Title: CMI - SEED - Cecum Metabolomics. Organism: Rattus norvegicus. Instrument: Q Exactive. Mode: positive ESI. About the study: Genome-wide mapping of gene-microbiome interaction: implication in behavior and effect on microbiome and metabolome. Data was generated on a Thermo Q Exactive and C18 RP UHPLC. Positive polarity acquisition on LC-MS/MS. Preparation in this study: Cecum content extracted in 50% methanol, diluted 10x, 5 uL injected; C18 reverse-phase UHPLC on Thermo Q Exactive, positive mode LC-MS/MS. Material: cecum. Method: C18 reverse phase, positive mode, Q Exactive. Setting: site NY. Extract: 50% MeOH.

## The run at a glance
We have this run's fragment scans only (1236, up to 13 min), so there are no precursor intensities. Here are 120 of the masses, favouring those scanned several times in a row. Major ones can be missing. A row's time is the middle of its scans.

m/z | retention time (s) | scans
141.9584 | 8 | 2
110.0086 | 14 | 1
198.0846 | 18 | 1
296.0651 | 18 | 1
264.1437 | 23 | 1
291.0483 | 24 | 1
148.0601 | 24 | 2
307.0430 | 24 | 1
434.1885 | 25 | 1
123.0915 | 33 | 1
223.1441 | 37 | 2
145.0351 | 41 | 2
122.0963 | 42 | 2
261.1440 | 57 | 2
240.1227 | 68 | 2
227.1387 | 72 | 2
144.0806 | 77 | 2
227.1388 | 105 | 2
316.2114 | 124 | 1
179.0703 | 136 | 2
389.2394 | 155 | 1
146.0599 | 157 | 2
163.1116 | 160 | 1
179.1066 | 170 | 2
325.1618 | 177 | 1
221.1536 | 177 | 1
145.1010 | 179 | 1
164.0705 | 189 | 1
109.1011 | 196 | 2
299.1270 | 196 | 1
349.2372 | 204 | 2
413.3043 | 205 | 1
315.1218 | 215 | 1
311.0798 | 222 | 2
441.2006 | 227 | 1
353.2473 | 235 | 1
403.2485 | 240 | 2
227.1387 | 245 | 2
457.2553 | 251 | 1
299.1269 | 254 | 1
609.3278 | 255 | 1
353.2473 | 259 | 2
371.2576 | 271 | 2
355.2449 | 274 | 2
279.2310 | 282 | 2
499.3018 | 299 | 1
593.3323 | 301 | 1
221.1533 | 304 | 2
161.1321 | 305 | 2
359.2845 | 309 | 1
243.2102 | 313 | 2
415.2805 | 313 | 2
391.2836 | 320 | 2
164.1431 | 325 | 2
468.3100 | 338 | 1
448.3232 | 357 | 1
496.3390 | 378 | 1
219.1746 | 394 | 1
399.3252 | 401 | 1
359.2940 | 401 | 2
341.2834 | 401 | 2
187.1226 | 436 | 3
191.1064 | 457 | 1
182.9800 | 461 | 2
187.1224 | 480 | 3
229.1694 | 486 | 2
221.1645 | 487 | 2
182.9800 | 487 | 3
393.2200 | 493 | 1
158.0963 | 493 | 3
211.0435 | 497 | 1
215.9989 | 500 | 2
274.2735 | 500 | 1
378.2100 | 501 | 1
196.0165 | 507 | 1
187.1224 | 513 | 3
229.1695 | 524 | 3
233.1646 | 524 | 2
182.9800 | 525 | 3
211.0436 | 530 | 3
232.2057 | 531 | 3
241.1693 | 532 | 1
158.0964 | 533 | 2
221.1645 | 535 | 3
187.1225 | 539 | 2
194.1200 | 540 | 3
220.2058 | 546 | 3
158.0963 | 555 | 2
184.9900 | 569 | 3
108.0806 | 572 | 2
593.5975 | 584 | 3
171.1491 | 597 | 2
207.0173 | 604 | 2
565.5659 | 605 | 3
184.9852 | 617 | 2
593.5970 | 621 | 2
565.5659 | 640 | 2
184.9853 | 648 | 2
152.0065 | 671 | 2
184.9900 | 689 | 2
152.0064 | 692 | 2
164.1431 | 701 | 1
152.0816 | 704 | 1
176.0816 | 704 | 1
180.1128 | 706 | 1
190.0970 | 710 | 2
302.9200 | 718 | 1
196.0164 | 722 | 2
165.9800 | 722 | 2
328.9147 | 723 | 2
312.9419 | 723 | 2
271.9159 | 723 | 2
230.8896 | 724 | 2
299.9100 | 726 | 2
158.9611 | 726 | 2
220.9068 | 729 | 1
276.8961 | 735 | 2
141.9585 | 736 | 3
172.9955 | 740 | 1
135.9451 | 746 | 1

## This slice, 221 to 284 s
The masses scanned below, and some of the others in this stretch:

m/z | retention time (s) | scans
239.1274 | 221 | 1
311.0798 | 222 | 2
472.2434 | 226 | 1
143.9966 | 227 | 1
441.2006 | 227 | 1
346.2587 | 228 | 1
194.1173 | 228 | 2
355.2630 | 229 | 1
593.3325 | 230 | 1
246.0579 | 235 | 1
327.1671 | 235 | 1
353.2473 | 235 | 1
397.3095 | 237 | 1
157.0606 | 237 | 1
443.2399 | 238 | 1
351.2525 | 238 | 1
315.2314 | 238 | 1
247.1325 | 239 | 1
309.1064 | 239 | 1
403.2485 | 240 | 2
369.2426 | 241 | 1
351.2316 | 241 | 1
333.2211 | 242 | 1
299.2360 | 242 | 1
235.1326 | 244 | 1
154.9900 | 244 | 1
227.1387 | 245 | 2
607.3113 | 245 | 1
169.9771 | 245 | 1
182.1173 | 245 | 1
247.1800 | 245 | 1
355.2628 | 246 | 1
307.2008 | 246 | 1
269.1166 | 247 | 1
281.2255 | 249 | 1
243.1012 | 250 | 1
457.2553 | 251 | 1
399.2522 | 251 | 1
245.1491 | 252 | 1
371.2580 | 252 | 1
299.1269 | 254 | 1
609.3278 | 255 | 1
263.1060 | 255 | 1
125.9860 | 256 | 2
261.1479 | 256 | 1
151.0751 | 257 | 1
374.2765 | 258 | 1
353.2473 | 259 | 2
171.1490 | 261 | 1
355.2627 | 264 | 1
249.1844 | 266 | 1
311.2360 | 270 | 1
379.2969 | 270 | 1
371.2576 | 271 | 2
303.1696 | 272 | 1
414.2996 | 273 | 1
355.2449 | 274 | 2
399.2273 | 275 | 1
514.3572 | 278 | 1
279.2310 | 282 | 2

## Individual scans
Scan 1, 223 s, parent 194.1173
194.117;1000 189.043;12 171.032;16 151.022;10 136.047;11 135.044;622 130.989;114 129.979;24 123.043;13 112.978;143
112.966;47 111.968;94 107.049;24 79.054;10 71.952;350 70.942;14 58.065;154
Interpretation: C11H16NO2+; most likely C11H16NO2 as [M]+. No structure assigned.
Structure candidates for C11H16NO2 [M]+, most likely first:
(4-carboxyphenyl)methyl-trimethylazanium, C[N+](C)(C)Cc1ccc(C(=O)O)cc1 (0.48)
(3-carboxyphenyl)methyl-trimethylazanium, C[N+](C)(C)Cc1cccc(C(=O)O)c1 (0.03)
none of these (0.49)
Peak formulas, by exact mass:
58.065 C3H8N+
135.044 C8H7O2+ (loss of C3H9N)
194.117 precursor

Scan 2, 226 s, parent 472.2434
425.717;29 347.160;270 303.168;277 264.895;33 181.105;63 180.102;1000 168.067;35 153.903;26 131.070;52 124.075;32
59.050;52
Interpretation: Best ion formula, uncertain: C25H34N3O6+. This ion alone may not settle the call.
Peak formulas, by exact mass:
59.050 C3H7O+
131.070 C6H11O3+
180.102 C10H14NO2+
347.160 C18H23N2O5+

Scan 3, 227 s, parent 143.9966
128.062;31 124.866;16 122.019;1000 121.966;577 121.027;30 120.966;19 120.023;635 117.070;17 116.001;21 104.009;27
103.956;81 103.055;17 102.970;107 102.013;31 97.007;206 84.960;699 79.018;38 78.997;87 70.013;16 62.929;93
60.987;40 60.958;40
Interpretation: Likely inorganic or metal-containing ion. A better scan would help confirm this.

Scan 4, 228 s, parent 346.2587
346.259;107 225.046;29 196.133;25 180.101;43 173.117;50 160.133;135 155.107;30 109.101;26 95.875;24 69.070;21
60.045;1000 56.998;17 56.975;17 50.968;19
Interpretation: Best ion formula, uncertain: C18H36NO5+. A better scan would help confirm this.
Peak formulas, by exact mass:
60.045 C2H6NO+
160.133 C8H18NO2+
173.117 C9H17O3+
180.101 C10H14NO2+
346.259 precursor

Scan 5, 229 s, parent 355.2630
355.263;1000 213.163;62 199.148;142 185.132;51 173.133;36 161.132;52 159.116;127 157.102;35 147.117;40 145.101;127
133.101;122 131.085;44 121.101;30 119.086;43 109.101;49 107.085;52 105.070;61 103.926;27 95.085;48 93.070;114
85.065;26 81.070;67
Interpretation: Composition C24H35O2+; not identified further.
Peak formulas, by exact mass:
81.070 C6H9+
85.065 C5H9O+
93.070 C7H9+
95.085 C7H11+
105.070 C8H9+
107.085 C8H11+
109.101 C8H13+
119.086 C9H11+
121.101 C9H13+
131.085 C10H11+
133.101 C10H13+
145.101 C11H13+
147.117 C11H15+
157.102 C12H13+
159.116 C12H15+
161.132 C12H17+
173.133 C13H17+
185.132 C14H17+
199.148 C15H19+
213.163 C16H21+
355.263 precursor

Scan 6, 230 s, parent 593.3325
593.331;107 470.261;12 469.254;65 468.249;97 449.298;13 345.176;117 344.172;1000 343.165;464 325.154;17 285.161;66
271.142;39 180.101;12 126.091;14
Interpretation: C33H45N4O6+; most likely C33H44N4O6 as [M+H]+. No structure assigned.
Structure candidates for C33H44N4O6 [M+H]+, most likely first:
CCC1=C(C)C(Cc2[nH]c(C=C3N=C(CC4NC(=O)C(C)C4CC)C(C)=C3CCC(=O)O)c(CCC(=O)O)c2C)NC1=O (in silico) (0.16)
none of these (0.84)
Peak formulas, by exact mass:
343.165 C19H23N2O4+
344.172 C19H24N2O4+•
468.249 C26H34N3O5+
593.331 precursor

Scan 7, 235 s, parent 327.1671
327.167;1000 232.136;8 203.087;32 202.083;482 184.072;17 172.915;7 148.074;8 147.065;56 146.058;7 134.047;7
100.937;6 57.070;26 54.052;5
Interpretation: Best ion formula, uncertain: C17H24N2NaO3+.
Peak formulas, by exact mass:
57.070 C4H9+
202.083 C10H13NNaO2+
327.167 precursor

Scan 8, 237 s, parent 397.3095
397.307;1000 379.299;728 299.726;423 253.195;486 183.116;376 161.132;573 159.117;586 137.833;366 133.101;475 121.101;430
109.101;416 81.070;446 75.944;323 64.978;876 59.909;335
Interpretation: Best ion formula, uncertain: C27H41O2+.
Structure candidates, most likely first:
Spirosta-3,5-diene, CC1CCC2(OC1)OC1CC3C4CC=C5C=CCCC5(C)C4CCC3(C)C1C2C as [M+H]+ (0.08)
C=C1CCC(O)CC1=CC=C1CCCC2(C)C(C(C)CC=CC(C)(C)O)=CCC12 as [M+H]+ (0.06)
16-Dehydroepicalcitriol, C=C1C(=CC=C2CCCC3(C)C(C(C)CCCC(C)(C)O)=CCC23)CC(O)CC1O as [M+H-H2O]+ (0.06)
none of these (0.80)
Peak formulas, by exact mass:
81.070 C6H9+
109.101 C8H13+
121.101 C9H13+
133.101 C10H13+
159.117 C12H15+
161.132 C12H17+
183.116 C14H15+
253.195 C19H25+
379.299 C27H39O+ (loss of H2O)
397.307 precursor

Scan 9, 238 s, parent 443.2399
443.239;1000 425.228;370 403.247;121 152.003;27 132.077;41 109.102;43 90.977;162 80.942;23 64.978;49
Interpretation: Composition C24H36NaO6+; not identified further. A better scan would help confirm this.
Peak formulas, by exact mass:
109.102 C8H13+
403.247 C24H35O5+ (loss of HNaO)
425.228 C24H34NaO5+ (loss of H2O)
443.239 precursor

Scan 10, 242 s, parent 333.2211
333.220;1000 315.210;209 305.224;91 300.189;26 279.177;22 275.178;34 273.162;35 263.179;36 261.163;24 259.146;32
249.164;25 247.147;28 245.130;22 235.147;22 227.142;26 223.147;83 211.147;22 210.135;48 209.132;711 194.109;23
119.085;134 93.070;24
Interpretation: Best ion formula, uncertain: C24H29O+. This ion alone may not settle the call.
Peak formulas, by exact mass:
119.085 C9H11+
209.132 C16H17+
223.147 C17H19+
263.179 C20H23+ (loss of C4H6O)
315.210 C24H27+ (loss of H2O)
333.220 precursor

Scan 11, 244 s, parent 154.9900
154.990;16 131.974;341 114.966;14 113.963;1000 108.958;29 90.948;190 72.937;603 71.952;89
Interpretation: Likely inorganic or metal-containing ion.

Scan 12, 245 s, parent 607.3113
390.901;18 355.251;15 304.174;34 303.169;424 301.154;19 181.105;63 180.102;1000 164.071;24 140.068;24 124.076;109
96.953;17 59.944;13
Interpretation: Best ion formula, uncertain: C33H43N4O7+.
Peak formulas, by exact mass:
124.076 C7H10NO+
180.102 C10H14NO2+
303.169 C17H23N2O3+

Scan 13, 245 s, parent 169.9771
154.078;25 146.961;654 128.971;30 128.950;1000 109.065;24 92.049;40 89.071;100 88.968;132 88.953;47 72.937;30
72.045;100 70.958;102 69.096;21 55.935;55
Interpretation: Likely inorganic or metal-containing ion.

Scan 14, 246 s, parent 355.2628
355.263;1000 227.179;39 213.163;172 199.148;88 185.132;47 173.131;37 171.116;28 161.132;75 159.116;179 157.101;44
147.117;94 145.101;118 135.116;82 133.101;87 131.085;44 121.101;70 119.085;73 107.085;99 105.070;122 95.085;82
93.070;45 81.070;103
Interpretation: Composition C24H35O2+; not identified further.
Peak formulas, by exact mass:
81.070 C6H9+
93.070 C7H9+
95.085 C7H11+
105.070 C8H9+
107.085 C8H11+
119.085 C9H11+
121.101 C9H13+
131.085 C10H11+
133.101 C10H13+
135.116 C10H15+
145.101 C11H13+
147.117 C11H15+
157.101 C12H13+
159.116 C12H15+
161.132 C12H17+
171.116 C13H15+
173.131 C13H17+
185.132 C14H17+
199.148 C15H19+
213.163 C16H21+
227.179 C17H23+
355.263 precursor

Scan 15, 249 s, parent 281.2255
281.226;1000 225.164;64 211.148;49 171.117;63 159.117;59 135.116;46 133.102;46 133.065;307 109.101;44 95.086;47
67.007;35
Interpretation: Best ion formula, uncertain: C21H29+. A better scan would help confirm this.

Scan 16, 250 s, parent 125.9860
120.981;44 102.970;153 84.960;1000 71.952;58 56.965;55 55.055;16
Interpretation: Reads as calcium adduct ion (CaC3H4NO2+).

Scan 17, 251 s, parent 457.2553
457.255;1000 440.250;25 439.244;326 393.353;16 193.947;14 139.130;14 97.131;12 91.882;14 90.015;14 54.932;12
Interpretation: Composition C25H38NaO6+; not identified further. A better scan would help confirm this.
Peak formulas, by exact mass:
439.244 C25H36NaO5+ (loss of H2O)
457.255 precursor

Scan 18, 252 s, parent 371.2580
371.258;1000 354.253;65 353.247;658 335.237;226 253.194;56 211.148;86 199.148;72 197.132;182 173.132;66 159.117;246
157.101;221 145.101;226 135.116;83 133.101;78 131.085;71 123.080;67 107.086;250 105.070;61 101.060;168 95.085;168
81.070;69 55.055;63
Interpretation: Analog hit: Muricholic acid | CC(CCC(=O)O)C1CCC2C3C(O)C(O)C4CC(O)CCC4(C)C3CCC12C | [M+H-2H2O]+ | delta -2.0157 | -H2. That gives C24H35O3+. The formula is firmer than the structure.
Peak formulas, by exact mass:
55.055 C4H7+
81.070 C6H9+
95.085 C7H11+
101.060 C5H9O2+
105.070 C8H9+
107.086 C8H11+
123.080 C8H11O+
131.085 C10H11+
133.101 C10H13+
135.116 C10H15+
145.101 C11H13+
157.101 C12H13+
159.117 C12H15+
173.132 C13H17+
197.132 C15H17+
199.148 C15H19+
211.148 C16H19+
253.194 C19H25+
335.237 C24H31O+ (loss of 2 H2O)
353.247 C24H33O2+ (loss of H2O)
371.258 precursor

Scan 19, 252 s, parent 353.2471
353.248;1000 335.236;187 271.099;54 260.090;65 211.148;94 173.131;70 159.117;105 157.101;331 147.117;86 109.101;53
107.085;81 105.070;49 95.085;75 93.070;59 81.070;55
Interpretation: Best ion formula, uncertain: C24H33O2+.
Peak formulas, by exact mass:
81.070 C6H9+
93.070 C7H9+
95.085 C7H11+
105.070 C8H9+
107.085 C8H11+
109.101 C8H13+
147.117 C11H15+
157.101 C12H13+
159.117 C12H15+
173.131 C13H17+
211.148 C16H19+
335.236 C24H31O+ (loss of H2O)
353.248 precursor

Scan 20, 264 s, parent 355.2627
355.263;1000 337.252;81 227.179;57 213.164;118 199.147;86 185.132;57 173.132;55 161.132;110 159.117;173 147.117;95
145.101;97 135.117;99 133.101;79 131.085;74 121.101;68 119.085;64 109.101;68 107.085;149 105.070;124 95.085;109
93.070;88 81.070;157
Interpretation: Composition C24H35O2+; not identified further.
Peak formulas, by exact mass:
81.070 C6H9+
93.070 C7H9+
95.085 C7H11+
105.070 C8H9+
107.085 C8H11+
109.101 C8H13+
119.085 C9H11+
121.101 C9H13+
131.085 C10H11+
133.101 C10H13+
135.117 C10H15+
145.101 C11H13+
147.117 C11H15+
159.117 C12H15+
161.132 C12H17+
173.132 C13H17+
185.132 C14H17+
199.147 C15H19+
213.164 C16H21+
227.179 C17H23+
337.252 C24H33O+ (loss of H2O)
355.263 precursor

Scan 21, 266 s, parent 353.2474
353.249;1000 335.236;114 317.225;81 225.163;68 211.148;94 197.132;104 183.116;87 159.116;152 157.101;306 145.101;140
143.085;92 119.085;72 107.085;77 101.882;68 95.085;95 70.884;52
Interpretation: Composition C24H33O2+; not identified further.
Peak formulas, by exact mass:
95.085 C7H11+
107.085 C8H11+
119.085 C9H11+
143.085 C11H11+
145.101 C11H13+
157.101 C12H13+
159.116 C12H15+
183.116 C14H15+
197.132 C15H17+
211.148 C16H19+
225.163 C17H21+
317.225 C24H29+ (loss of 2 H2O)
335.236 C24H31O+ (loss of H2O)
353.249 precursor

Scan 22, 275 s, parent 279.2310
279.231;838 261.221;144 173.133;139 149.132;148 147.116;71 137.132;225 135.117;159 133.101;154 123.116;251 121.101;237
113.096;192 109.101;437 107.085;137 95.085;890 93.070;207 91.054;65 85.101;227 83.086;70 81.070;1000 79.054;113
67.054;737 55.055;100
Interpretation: Composition C18H31O2+; not identified further.
Peak formulas, by exact mass:
55.055 C4H7+
67.054 C5H7+
79.054 C6H7+
81.070 C6H9+
83.086 C6H11+
85.101 C6H13+
91.054 C7H7+
93.070 C7H9+
95.085 C7H11+
107.085 C8H11+
109.101 C8H13+
113.096 C7H13O+
121.101 C9H13+
123.116 C9H15+
133.101 C10H13+
135.117 C10H15+
137.132 C10H17+
147.116 C11H15+
149.132 C11H17+
261.221 C18H29O+ (loss of H2O)
279.231 precursor

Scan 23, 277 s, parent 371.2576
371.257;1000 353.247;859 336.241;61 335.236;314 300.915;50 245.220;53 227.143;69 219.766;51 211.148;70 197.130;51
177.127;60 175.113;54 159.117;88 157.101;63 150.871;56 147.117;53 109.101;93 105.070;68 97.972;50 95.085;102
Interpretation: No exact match. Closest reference: 12-Ketolithocholic acid, CC(CCC(=O)O)C1CCC2C3CCC4CC(O)CCC4(C)C3CC(=O)C12C ([M+H-H2O]+ 373.2737), shifted by -2.0157 (-H2). Ion formula C24H35O3+. The scaffold is a hypothesis.
Peak formulas, by exact mass:
95.085 C7H11+
105.070 C8H9+
109.101 C8H13+
147.117 C11H15+
157.101 C12H13+
159.117 C12H15+
211.148 C16H19+
227.143 C16H19O+
335.236 C24H31O+ (loss of 2 H2O)
353.247 C24H33O2+ (loss of H2O)
371.257 precursor

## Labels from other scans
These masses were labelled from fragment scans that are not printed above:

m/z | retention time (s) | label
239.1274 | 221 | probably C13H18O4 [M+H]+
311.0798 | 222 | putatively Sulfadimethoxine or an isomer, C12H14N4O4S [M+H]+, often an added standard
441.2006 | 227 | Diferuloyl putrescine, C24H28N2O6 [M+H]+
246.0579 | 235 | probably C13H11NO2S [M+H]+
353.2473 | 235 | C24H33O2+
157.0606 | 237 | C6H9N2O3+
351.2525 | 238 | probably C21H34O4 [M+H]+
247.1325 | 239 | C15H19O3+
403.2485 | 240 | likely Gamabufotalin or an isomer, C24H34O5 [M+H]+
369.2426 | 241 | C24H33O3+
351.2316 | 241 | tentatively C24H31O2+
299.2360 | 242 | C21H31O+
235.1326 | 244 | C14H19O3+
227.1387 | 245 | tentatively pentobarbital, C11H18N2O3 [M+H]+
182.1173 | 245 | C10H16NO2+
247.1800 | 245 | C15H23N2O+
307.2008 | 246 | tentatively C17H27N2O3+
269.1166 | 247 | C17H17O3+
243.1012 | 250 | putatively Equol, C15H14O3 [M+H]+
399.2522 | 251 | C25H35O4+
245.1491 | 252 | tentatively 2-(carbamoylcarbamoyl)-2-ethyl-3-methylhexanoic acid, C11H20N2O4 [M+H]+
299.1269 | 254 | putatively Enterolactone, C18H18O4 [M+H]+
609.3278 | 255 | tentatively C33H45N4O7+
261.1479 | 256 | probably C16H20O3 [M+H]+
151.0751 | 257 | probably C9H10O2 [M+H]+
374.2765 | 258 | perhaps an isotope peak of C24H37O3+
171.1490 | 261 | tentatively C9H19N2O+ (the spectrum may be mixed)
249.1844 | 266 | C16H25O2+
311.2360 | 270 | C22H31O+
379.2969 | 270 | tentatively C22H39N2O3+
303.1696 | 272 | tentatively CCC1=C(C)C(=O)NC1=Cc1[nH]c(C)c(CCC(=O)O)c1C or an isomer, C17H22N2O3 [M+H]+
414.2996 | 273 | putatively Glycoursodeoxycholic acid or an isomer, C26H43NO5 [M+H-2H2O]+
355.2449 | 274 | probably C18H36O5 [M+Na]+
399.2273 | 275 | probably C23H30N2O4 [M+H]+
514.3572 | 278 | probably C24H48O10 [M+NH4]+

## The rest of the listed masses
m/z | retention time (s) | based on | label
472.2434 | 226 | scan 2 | tentatively C25H34N3O6+
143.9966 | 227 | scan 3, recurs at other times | probably an inorganic or metal-containing ion (perhaps background, or a peak's tail)
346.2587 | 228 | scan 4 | tentatively C18H36NO5+
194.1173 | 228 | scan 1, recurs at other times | probably C11H16NO2 [M]+ (perhaps background, or a peak's tail)
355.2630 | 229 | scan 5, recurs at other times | C24H35O2+ (perhaps background, or a peak's tail)
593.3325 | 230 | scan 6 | probably C33H44N4O6 [M+H]+
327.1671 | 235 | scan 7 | tentatively C17H24N2NaO3+
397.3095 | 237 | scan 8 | tentatively C27H41O2+
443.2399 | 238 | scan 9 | probably C24H36NaO6+
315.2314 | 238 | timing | probably [M+H-2H2O]+ of the molecule that gives 351.2525 (C21H34O4)
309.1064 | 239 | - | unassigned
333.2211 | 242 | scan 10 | tentatively C24H29O+
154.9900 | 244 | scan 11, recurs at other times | probably an inorganic or metal-containing ion (perhaps background, or a peak's tail)
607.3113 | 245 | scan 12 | tentatively C33H43N4O7+
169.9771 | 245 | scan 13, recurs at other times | probably an inorganic or metal-containing ion (perhaps background, or a peak's tail)
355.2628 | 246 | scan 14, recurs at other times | C24H35O2+ (perhaps background, or a peak's tail)
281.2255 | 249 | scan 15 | tentatively C21H29+
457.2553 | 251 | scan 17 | probably C25H38NaO6+
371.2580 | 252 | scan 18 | C24H35O3+
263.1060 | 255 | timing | probably [M+H-2H2O]+ of the molecule that gives 299.1269 (putatively Enterolactone)
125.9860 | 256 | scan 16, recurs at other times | probably a calcium adduct ion (perhaps background, or a peak's tail)
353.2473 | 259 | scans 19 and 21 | tentatively C24H33O2+
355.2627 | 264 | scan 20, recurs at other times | C24H35O2+ (perhaps background, or a peak's tail)
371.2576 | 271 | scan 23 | C24H35O3+
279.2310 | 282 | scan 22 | C18H31O2+

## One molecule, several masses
- At 238 s, 2 masses probably come from one molecule, C21H34O4: 351.2525 [M+H]+ and 315.2314 [M+H-2H2O]+.
- At 254 s, 2 masses probably come from one molecule, putatively Enterolactone (C18H18O4): 299.1269 [M+H]+ and 263.1060 [M+H-2H2O]+.